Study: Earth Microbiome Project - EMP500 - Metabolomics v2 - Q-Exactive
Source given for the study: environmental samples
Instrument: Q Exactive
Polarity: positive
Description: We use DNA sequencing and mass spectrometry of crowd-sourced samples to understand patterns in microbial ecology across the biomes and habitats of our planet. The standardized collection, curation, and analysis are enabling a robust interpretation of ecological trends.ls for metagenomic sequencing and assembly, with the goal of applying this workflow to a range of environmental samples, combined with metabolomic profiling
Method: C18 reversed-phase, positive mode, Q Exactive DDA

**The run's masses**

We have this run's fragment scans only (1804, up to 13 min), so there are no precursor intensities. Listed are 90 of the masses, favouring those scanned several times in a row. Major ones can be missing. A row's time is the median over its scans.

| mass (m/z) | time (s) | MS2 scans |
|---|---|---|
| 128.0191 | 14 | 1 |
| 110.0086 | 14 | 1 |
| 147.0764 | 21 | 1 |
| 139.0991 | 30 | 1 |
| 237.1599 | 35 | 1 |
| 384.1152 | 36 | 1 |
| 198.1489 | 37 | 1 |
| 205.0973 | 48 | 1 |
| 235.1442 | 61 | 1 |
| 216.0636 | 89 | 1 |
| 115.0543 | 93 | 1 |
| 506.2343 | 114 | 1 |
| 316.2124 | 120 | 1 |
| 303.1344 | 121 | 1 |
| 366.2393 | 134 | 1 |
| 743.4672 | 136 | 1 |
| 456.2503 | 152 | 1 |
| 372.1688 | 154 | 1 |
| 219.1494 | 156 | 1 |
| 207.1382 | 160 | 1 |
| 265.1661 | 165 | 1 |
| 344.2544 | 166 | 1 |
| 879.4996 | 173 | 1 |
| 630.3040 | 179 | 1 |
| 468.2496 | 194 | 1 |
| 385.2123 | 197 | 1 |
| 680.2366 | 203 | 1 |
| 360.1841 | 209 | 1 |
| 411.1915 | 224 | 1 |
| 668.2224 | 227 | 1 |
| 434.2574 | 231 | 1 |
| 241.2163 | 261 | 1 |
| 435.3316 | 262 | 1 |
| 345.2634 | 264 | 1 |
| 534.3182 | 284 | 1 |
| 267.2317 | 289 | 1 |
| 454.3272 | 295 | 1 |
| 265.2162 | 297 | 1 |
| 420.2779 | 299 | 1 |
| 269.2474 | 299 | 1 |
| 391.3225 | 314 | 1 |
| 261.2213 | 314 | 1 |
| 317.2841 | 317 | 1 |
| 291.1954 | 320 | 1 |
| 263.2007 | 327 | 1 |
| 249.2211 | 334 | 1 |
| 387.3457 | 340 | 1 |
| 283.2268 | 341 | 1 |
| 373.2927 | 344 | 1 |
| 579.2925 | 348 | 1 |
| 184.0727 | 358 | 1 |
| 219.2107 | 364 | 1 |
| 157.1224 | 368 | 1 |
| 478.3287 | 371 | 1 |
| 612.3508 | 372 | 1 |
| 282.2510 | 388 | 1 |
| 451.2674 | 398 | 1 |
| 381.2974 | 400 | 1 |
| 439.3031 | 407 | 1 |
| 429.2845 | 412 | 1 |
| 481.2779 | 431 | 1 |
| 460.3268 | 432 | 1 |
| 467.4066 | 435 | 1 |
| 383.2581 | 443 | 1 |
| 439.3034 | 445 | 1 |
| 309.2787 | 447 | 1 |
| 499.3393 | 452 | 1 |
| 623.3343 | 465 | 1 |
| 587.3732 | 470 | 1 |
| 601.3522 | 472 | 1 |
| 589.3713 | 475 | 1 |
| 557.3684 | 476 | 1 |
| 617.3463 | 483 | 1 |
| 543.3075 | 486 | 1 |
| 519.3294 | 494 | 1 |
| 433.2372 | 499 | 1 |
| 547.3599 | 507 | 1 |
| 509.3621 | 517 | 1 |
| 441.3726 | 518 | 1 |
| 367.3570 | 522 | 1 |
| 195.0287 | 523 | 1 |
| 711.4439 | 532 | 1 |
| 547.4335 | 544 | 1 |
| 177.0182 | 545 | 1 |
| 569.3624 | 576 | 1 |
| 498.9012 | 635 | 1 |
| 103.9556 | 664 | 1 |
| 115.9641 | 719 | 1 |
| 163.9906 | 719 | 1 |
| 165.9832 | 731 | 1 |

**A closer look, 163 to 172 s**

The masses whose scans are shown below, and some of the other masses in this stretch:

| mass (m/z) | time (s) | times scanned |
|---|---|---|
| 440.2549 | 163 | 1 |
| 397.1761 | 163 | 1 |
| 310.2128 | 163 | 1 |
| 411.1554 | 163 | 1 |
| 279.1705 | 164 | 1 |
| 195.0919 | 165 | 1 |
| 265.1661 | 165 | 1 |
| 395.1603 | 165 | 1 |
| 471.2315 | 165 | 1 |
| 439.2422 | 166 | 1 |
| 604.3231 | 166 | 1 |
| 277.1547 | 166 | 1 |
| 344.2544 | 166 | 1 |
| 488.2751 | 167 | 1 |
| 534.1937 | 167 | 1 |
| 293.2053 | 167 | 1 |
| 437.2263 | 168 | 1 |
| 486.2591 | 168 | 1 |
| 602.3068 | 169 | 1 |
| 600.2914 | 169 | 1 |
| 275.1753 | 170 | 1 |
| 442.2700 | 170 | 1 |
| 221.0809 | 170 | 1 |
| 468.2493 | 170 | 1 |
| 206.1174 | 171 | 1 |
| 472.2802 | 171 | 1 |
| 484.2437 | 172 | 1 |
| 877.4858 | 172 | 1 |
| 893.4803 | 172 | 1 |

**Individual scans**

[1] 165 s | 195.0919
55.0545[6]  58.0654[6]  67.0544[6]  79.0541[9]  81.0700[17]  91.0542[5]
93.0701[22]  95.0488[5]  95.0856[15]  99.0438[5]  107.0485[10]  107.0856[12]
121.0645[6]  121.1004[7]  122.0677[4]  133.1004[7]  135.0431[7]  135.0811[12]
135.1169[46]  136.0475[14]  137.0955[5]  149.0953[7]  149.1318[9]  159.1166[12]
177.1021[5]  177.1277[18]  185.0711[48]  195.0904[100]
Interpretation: Best ion formula, uncertain: C13H11N2+. This ion alone may not settle the call.

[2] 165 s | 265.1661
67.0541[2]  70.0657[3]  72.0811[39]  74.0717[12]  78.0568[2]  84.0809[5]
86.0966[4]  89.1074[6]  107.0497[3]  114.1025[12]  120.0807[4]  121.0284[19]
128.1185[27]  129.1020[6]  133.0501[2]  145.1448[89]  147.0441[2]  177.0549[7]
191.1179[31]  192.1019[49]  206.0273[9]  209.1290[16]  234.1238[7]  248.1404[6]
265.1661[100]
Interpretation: Assigned ions: 192.1019 C11H14NO2+, 145.1448 C6H17N4+, 72.0811 C4H10N+. Best ion formula, uncertain: C13H21N4O2+.

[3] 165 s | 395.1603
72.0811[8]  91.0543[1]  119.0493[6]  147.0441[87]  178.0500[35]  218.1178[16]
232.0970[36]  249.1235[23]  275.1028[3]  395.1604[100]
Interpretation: Fragments: 232.0970 C13H14NO3+, 147.0441 C9H7O2+. C22H23N2O5+; most likely C22H22N2O5 as [M+H]+. No structure assigned.

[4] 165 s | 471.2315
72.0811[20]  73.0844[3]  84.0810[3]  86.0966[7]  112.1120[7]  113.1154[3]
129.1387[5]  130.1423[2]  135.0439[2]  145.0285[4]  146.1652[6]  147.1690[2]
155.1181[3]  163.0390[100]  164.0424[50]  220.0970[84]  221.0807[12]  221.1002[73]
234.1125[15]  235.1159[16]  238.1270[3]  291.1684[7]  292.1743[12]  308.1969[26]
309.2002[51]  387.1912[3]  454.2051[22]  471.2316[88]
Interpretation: Losses from the precursor: NH3 to 454.2051. By mass alone: 146.1652 C7H20N3+, 129.1387 C7H17N2+, 112.1120 C7H14N+, 86.0966 C5H12N+, 72.0811 C4H10N+.

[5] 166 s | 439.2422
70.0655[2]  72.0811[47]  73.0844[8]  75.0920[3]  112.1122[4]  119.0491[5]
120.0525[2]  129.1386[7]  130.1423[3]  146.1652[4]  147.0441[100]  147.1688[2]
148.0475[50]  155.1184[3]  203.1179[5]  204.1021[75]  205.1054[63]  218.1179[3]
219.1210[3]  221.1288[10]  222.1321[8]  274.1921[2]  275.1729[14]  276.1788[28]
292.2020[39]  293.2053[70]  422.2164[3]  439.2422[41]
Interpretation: By mass alone: 129.1386 C7H17N2+, 72.0811 C4H10N+.

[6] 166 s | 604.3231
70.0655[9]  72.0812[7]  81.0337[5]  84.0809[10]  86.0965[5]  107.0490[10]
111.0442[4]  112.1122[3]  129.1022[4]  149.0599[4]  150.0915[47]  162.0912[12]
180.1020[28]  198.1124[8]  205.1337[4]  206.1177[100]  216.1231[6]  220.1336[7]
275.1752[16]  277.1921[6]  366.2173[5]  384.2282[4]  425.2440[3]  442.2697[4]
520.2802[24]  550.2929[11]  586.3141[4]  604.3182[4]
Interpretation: Fragment formulas: 206.1177 C12H16NO2+, 180.1020 C10H14NO2+, 150.0915 C9H12NO+. Best ion formula, uncertain: C31H46N3O9+.
Ranked candidates for C31H45N3O9 [M+H]+:
- O=C(CCc1ccc(O)cc1)NCCCN(CCCCNCC(=O)C(O)C(O)C(O)CO)C(=O)CCc1ccc(O)cc1 (in silico), p=0.14
- something else, p=0.86

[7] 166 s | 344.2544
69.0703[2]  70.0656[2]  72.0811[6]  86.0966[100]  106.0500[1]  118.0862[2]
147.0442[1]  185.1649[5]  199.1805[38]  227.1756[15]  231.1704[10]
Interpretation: Fragments: 231.1704 C11H23N2O3+, 227.1756 C12H23N2O2+, 199.1805 C11H23N2O+, 185.1649 C10H21N2O+, 86.0966 C5H12N+, 72.0811 C4H10N+. C17H34N3O4+; most likely C17H33N3O4 as [M+H]+. No structure assigned.
Ranked candidates for C17H33N3O4 [M+H]+:
- Ile-Ile-Val, CCC(C)C(N)C(=O)NC(C(=O)NC(C(=O)O)C(C)C)C(C)CC, p=0.18
- Leu-Ile-Val, CCC(C)C(NC(=O)C(N)CC(C)C)C(=O)NC(C(=O)O)C(C)C, p=0.07
- Ile-Leu-Val, CCC(C)C(N)C(=O)NC(CC(C)C)C(=O)NC(C(=O)O)C(C)C, p=0.07
- Leu-Leu-Val, CC(C)CC(N)C(=O)NC(CC(C)C)C(=O)NC(C(=O)O)C(C)C, p=0.05
- something else, p=0.63

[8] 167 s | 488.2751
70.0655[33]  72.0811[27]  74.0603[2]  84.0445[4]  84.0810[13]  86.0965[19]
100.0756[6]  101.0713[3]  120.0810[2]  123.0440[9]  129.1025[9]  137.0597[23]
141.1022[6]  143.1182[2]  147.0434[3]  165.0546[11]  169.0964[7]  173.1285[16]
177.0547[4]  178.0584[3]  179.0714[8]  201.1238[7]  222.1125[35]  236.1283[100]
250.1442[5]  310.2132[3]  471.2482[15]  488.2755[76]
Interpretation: Peaks explained: 236.1283 C13H18NO3+, 222.1125 C12H16NO3+, 137.0597 C8H9O2+, 86.0965 C5H12N+, 72.0811 C4H10N+, 70.0655 C4H8N+. The ion is C26H38N3O6+. Class: Phenols.

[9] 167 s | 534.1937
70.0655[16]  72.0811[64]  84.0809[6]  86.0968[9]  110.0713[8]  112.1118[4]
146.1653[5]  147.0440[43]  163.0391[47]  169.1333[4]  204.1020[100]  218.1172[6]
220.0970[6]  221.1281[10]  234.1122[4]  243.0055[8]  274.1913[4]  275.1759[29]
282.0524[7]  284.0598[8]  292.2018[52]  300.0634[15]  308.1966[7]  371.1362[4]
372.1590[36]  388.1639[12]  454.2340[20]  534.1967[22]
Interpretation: Tentative formulas, best first: C19H29FN7O10+ 0.55. Top candidate: [M+H]+ of C19H28FN7O10. If C19H29FN7O10+: assigned ions: 204.1020 C12H14NO2+, 72.0811 C4H10N+.

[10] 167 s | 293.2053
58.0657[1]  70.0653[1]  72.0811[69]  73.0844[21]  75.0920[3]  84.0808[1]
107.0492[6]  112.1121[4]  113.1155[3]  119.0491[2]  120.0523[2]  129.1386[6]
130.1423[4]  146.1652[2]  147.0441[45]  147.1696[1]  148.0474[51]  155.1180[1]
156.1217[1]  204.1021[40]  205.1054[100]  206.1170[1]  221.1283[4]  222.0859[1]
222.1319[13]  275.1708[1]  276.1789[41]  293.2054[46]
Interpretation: Losses from the precursor: NH3 to 276.1789. The ion is C16H26N3O2+. What was isolated is the M+1 isotope of that ion.

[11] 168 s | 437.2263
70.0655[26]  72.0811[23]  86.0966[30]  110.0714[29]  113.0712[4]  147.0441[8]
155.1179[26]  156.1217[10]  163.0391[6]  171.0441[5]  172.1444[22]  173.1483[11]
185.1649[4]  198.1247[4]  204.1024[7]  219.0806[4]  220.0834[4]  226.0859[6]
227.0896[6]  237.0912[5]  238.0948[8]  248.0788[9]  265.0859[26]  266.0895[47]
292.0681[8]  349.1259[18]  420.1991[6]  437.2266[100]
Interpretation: Losses from the precursor: NH3 to 420.1991. By mass alone: 155.1179 C8H15N2O+, 110.0714 C5H8N3+, 86.0966 C5H12N+, 72.0811 C4H10N+, 70.0655 C4H8N+.

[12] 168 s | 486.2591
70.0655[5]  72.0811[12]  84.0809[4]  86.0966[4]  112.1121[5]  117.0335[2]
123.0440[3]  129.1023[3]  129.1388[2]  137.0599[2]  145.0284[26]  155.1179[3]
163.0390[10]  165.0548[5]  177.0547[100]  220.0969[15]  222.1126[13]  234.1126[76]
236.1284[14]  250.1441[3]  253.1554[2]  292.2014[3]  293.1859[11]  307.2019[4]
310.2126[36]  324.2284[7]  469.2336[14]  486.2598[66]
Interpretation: Fragment formulas: 310.2126 C16H28N3O3+, 234.1126 C13H16NO3+, 177.0547 C10H9O3+. C26H36N3O6+; most likely C26H35N3O6 as [M+H]+. No structure assigned. Class: Phenols.
Ranked candidates for C26H35N3O6 [M+H]+:
- COc1cc(C=CC(=O)NCCCNCCCCNC(=O)CCc2ccc(O)c(O)c2)ccc1O (in silico), p=0.20
- something else, p=0.80

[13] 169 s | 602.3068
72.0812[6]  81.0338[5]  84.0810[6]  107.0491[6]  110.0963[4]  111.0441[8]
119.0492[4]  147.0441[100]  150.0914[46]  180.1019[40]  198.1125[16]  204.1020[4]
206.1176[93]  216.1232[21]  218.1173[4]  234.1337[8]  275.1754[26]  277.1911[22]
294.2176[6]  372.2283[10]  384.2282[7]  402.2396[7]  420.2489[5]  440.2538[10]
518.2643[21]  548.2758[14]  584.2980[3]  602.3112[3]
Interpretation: Losses from the precursor: 3 H2O to 548.2758. By mass alone: 150.0914 C9H12NO+, 111.0441 C6H7O2+, 107.0491 C7H7O+, 84.0810 C5H10N+, 72.0812 C4H10N+. Tentative formulas, best first: C31H44N3O9+ 0.60. Top candidate: [M+H]+ of C31H43N3O9.

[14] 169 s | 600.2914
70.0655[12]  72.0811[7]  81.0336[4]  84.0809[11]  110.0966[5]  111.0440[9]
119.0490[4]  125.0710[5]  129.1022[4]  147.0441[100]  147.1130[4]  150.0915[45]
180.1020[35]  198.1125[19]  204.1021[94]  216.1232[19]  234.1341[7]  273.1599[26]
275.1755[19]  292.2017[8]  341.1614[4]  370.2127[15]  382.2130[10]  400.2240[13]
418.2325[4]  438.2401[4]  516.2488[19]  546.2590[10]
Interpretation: Assigned ions: 204.1021 C12H14NO2+, 180.1020 C10H14NO2+, 150.0915 C9H12NO+, 147.0441 C9H7O2+. C31H42N3O9+; most likely C31H41N3O9 as [M+H]+. No structure assigned.
Ranked candidates for C31H41N3O9 [M+H]+:
- O=C(C=Cc1ccc(O)cc1)NCCCN(CCCCNCC(=O)C(O)C(O)C(O)CO)C(=O)C=Cc1ccc(O)cc1 (in silico), p=0.14
- something else, p=0.86

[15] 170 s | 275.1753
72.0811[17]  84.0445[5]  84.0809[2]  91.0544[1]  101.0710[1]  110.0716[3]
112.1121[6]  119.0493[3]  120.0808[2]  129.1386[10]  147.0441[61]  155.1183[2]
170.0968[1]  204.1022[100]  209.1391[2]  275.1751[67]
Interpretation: Assigned product ions: 204.1022 C12H14NO2+, 147.0441 C9H7O2+. Best ion formula, uncertain: C16H23N2O2+.

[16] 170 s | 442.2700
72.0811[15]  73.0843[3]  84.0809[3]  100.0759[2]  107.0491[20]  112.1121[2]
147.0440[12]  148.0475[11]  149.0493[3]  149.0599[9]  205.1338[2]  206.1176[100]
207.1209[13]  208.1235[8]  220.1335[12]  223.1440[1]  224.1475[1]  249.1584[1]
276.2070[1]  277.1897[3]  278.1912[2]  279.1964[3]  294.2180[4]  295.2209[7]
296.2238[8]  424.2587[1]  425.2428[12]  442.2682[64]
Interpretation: Assigned product ions: 206.1176 C12H16NO2+, 107.0491 C7H7O+. C25H36N3O4+; most likely C25H35N3O4 as [M+H]+. No structure assigned. Class: Phenols.
Ranked candidates for C25H35N3O4 [M+H]+:
- NCCCCN(CCCNC(=O)CCc1ccc(O)cc1)C(=O)CCc1ccc(O)cc1 (in silico), p=0.11
- O=C(CCc1ccc(O)cc1)NCCCCNCCCNC(=O)CCc1ccc(O)cc1 (in silico), p=0.05
- something else, p=0.84

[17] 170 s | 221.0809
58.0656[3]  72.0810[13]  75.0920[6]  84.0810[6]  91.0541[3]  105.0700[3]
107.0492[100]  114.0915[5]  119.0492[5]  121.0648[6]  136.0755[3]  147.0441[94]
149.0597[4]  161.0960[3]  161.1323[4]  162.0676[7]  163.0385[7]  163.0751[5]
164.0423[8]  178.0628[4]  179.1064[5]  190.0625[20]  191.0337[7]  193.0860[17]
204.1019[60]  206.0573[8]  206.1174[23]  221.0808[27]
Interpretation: Losses from the precursor: CO to 193.0860. Assigned product ions: 193.0860 C11H13O3+, 191.0337 C10H7O4+, 163.0385 C9H7O3+, 147.0441 C9H7O2+, 121.0648 C8H9O+, 107.0492 C7H7O+. [M+H-H2O]+ of C12H14O5; a weak lead is 3,4,5-Trimethoxycinnamic acid, COc1cc(C=CC(=O)O)cc(OC)c1OC or something close to it.
Ranked candidates for C12H14O5 [M+H-H2O]+:
- 3,4,5-Trimethoxycinnamic acid, COc1cc(C=CC(=O)O)cc(OC)c1OC, p=0.43
- something else, p=0.57

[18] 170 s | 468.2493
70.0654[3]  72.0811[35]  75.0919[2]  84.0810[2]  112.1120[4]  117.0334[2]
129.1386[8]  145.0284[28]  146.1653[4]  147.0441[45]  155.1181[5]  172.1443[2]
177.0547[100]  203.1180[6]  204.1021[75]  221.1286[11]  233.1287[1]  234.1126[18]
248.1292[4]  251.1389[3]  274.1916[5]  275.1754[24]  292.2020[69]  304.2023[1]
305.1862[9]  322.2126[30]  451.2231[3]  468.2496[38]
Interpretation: Assigned ions: 292.2020 C16H26N3O2+, 204.1021 C12H14NO2+, 177.0547 C10H9O3+, 147.0441 C9H7O2+. [M+H]+ of C26H33N3O5; a weak lead is COc1cc(C=CC(=O)N(CCCCN)CCCNC(=O)C=Cc2ccc(O)cc2)ccc1O or something close to it.
Ranked candidates for C26H33N3O5 [M+H]+:
- COc1cc(C=CC(=O)N(CCCCN)CCCNC(=O)C=Cc2ccc(O)cc2)ccc1O, p=0.16
- COc1cc(C=CC(=O)NCCCCNCCCNC(=O)C=Cc2ccc(O)cc2)ccc1O, p=0.08
- COc1cc(C=CC(=O)NCCCCN(CCCN)C(=O)C=Cc2ccc(O)cc2)ccc1O, p=0.03
- something else, p=0.73

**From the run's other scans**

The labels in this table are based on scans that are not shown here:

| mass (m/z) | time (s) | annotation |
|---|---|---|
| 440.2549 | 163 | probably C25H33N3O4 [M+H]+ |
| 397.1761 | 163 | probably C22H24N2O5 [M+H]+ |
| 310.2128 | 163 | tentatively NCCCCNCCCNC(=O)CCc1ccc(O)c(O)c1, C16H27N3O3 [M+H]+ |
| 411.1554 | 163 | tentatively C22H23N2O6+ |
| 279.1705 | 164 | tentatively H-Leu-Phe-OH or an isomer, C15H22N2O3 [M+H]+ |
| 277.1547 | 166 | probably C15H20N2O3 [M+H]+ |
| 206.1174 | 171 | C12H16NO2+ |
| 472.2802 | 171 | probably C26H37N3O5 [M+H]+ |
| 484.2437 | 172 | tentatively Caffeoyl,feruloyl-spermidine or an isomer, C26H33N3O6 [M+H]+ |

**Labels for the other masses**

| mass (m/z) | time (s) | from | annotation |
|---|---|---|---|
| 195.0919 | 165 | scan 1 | tentatively C13H11N2+ |
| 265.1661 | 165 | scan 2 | tentatively C13H21N4O2+ |
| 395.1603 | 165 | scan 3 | probably C22H22N2O5 [M+H]+ |
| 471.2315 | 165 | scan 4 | unknown |
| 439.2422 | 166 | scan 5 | unknown |
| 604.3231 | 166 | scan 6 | tentatively C31H46N3O9+ |
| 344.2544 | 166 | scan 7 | probably C17H33N3O4 [M+H]+ |
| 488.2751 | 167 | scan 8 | C26H38N3O6+ |
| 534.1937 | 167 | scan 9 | unknown |
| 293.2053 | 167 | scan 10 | perhaps an isotope peak of C16H26N3O2+ |
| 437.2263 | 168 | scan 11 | unknown |
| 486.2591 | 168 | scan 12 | probably C26H35N3O6 [M+H]+ |
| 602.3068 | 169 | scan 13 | unknown |
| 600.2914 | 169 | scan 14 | probably C31H41N3O9 [M+H]+ |
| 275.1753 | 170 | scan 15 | tentatively C16H23N2O2+ |
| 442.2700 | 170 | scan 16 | probably C25H35N3O4 [M+H]+ |
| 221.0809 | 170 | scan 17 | tentatively 3,4,5-Trimethoxycinnamic acid or an isomer, C12H14O5 [M+H-H2O]+ |
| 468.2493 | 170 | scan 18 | tentatively COc1cc(C=CC(=O)N(CCCCN)CCCNC(=O)C=Cc2ccc(O)cc2)ccc1O or an isomer, C26H33N3O5 [M+H]+ |
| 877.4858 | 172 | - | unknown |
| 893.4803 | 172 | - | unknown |